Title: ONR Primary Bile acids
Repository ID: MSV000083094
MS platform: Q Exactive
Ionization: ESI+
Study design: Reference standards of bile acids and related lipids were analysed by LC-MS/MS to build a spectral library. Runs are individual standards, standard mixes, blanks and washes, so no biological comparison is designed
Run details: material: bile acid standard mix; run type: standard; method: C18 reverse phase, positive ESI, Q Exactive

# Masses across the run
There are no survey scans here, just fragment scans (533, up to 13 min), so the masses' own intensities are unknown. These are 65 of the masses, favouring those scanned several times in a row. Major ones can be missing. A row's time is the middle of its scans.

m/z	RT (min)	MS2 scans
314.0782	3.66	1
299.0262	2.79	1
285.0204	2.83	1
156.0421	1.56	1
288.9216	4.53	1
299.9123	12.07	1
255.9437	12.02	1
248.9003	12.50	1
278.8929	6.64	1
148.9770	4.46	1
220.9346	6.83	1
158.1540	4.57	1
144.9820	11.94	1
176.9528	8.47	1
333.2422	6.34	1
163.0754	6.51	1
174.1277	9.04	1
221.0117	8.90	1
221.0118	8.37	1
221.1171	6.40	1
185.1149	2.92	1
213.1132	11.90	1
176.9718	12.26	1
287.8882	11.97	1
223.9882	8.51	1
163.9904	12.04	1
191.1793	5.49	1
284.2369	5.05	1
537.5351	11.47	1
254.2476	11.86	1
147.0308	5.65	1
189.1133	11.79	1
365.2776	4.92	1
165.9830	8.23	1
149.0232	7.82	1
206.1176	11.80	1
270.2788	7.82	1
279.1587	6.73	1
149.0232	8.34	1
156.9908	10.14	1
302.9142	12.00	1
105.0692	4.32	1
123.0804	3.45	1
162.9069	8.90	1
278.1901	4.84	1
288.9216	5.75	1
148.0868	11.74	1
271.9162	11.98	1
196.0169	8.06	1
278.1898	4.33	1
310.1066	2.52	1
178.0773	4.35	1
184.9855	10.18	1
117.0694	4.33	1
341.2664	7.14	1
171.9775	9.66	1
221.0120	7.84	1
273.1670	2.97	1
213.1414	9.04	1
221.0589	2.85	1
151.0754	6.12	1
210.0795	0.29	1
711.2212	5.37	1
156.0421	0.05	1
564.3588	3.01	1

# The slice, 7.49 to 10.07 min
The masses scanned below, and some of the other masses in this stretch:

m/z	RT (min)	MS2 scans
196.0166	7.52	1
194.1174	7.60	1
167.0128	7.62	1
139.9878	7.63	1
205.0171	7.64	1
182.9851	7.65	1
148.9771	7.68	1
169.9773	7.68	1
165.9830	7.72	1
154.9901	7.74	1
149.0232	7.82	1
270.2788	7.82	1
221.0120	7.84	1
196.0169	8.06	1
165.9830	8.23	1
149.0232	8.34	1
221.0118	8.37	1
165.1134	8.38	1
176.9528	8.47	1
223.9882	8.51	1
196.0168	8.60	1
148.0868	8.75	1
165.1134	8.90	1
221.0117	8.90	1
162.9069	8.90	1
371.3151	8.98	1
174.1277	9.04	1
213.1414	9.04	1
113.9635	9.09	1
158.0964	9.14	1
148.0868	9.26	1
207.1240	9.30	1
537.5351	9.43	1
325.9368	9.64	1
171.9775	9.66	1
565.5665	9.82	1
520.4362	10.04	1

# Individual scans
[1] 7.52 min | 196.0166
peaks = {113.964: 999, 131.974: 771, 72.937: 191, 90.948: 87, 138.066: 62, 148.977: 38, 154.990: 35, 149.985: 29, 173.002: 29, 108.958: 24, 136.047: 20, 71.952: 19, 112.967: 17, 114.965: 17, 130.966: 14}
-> Reads as inorganic or metal-containing ion. (p = 0.80)

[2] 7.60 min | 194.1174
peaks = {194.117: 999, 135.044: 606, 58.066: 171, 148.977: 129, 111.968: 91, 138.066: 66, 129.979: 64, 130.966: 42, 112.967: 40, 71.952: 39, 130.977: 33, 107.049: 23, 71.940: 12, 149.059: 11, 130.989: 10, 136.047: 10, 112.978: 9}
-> Tentatively (4-carboxyphenyl)methyl-trimethylazanium, C[N+](C)(C)Cc1ccc(C(=O)O)cc1 (C11H16NO2, [M]+). (p = 0.53).
Possible structures for C11H16NO2 [M]+ (probability):
0.53 (4-carboxyphenyl)methyl-trimethylazanium, C[N+](C)(C)Cc1ccc(C(=O)O)cc1
0.47 none of these
Assigned peaks:
194.117 C11H16NO2+ (precursor)
135.044 C8H7O2+ (C3H9N lost)
58.066 C3H8N+

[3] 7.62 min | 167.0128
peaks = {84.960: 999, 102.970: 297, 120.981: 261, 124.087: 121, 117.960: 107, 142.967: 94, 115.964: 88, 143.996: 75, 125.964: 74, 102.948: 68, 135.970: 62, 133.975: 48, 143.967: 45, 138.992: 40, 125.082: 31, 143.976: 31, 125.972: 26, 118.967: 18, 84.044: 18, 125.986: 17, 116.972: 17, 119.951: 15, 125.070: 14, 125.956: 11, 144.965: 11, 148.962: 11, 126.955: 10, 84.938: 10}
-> Reads as inorganic or metal-containing ion. (p = 0.80)

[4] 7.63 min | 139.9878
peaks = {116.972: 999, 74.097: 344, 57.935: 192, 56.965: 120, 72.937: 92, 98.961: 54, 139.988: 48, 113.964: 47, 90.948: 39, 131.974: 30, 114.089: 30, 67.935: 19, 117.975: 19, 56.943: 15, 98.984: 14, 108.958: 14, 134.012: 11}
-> Reads as inorganic or metal-containing ion. (p = 0.80)

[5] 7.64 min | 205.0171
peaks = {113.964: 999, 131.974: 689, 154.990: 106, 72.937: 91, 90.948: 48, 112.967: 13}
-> Reads as inorganic or metal-containing ion. (p = 0.80)

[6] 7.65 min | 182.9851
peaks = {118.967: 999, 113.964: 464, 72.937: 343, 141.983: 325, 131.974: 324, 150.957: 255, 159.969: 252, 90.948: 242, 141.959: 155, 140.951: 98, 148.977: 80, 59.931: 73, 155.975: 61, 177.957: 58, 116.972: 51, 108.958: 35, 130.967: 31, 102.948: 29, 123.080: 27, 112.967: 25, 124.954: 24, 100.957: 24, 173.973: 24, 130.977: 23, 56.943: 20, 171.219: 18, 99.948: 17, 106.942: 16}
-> Reads as inorganic or metal-containing ion. (p = 0.80)

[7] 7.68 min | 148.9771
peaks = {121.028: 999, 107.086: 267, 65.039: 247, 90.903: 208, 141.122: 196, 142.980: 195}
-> Reads as inorganic or metal-containing ion. A better scan would help confirm this. (p = 0.78)

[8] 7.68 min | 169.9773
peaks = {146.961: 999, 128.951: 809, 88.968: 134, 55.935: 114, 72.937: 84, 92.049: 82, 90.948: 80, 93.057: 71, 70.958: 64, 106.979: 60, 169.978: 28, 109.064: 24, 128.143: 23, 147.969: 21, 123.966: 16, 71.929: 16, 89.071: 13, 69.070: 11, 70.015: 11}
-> Reads as inorganic or metal-containing ion. (p = 0.80)

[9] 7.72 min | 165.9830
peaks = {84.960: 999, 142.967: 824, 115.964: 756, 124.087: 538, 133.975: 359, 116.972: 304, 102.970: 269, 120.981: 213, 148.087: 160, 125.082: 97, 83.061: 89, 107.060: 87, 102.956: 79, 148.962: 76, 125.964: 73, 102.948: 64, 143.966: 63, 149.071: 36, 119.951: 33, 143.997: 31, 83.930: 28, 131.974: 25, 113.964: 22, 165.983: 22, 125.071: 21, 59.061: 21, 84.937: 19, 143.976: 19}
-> Reads as inorganic or metal-containing ion. (p = 0.80)

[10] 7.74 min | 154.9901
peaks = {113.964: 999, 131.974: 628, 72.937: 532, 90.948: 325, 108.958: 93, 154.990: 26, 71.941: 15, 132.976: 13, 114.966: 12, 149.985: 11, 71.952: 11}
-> Reads as inorganic or metal-containing ion. (p = 0.80)

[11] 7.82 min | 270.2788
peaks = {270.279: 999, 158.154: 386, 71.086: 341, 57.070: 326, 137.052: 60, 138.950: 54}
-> Likely formula C17H35NO ([M+H]+, ion C17H36NO+). (p = 0.97).
Possible structures for C17H35NO [M+H]+ (probability):
0.28 N,N-bis(2-ethylhexyl)formamide, CCCCC(CC)CN(C=O)CC(CC)CCCC
0.06 N,N-dioctylformamide, CCCCCCCCN(C=O)CCCCCCCC
0.04 N-octylnonanamide, CCCCCCCCNC(=O)CCCCCCCC
0.62 none of these
Assigned peaks:
270.279 C17H36NO+ (precursor)
158.154 C9H20NO+
71.086 C5H11+
57.070 C4H9+

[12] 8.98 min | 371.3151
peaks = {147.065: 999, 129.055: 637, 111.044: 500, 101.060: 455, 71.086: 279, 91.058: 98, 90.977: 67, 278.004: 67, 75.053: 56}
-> Tentative: Di(2-ethylhexyl) adipate (C22H42O4, [M+H]+), CCCCC(CC)COC(=O)CCCCC(=O)OCC(CC)CCCC, or a close isomer. Class: Lipids and lipid-like molecules > Fatty Acyls.
Assigned peaks:
147.065 C6H11O4+
129.055 C6H9O3+
111.044 C6H7O2+
101.060 C5H9O2+
71.086 C5H11+

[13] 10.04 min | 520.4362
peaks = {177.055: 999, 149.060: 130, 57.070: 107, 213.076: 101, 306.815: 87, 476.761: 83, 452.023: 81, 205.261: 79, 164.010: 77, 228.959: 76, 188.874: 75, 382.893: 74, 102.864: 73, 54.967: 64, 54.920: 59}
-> Likely formula C32H54O4 ([M+NH4]+, ion C32H58NO4+). (p = 0.99). Class: Cinnamic acids and derivatives.
Possible structures for C32H54O4 [M+NH4]+ (probability):
0.20 Docosyl trans-ferulate, CCCCCCCCCCCCCCCCCCCCCCOC(=O)C=Cc1ccc(O)c(OC)c1
0.07 docosyl (E)-3-(3-hydroxy-4-methoxyphenyl)prop-2-enoate, CCCCCCCCCCCCCCCCCCCCCCOC(=O)C=Cc1ccc(OC)c(O)c1 (in silico)
0.73 none of these
Assigned peaks:
177.055 C10H9O3+
149.060 C9H9O2+
57.070 C4H9+

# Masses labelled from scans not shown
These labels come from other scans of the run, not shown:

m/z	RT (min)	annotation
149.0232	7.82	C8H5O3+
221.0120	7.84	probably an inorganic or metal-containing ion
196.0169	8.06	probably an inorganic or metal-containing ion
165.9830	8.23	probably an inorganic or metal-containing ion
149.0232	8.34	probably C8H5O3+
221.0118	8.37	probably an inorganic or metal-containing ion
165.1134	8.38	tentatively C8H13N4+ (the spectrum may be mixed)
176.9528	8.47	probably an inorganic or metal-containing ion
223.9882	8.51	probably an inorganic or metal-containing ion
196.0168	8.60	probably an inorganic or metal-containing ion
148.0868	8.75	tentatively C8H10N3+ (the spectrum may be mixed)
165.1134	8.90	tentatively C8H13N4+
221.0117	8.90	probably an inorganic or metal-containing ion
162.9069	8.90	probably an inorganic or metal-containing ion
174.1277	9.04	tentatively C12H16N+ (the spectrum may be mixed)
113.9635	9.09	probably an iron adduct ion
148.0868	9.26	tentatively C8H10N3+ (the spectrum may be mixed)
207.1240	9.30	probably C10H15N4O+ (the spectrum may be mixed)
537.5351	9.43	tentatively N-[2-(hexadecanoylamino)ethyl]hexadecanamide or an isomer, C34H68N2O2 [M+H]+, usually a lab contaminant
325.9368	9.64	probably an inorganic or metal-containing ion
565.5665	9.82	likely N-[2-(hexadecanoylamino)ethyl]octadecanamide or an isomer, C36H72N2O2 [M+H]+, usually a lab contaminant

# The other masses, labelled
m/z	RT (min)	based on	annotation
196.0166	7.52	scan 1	probably an inorganic or metal-containing ion
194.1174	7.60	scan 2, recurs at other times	tentatively (4-carboxyphenyl)methyl-trimethylazanium, C11H16NO2 [M]+, usually a lab contaminant (perhaps background, or a peak's tail)
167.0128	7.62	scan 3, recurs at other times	probably an inorganic or metal-containing ion (perhaps background, or a peak's tail)
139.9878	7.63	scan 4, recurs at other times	probably an inorganic or metal-containing ion (perhaps background, or a peak's tail)
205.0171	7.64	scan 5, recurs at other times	probably an inorganic or metal-containing ion (perhaps background, or a peak's tail)
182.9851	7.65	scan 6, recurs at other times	probably an inorganic or metal-containing ion (perhaps background, or a peak's tail)
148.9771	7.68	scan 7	probably an inorganic or metal-containing ion
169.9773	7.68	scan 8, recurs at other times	probably an inorganic or metal-containing ion (perhaps background, or a peak's tail)
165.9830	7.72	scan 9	probably an inorganic or metal-containing ion
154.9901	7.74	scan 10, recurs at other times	probably an inorganic or metal-containing ion (perhaps background, or a peak's tail)
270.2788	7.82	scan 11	probably C17H35NO [M+H]+
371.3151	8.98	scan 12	tentatively Di(2-ethylhexyl) adipate or an isomer, C22H42O4 [M+H]+, usually a lab contaminant
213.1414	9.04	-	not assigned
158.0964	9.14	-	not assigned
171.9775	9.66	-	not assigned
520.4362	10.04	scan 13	probably C32H54O4 [M+NH4]+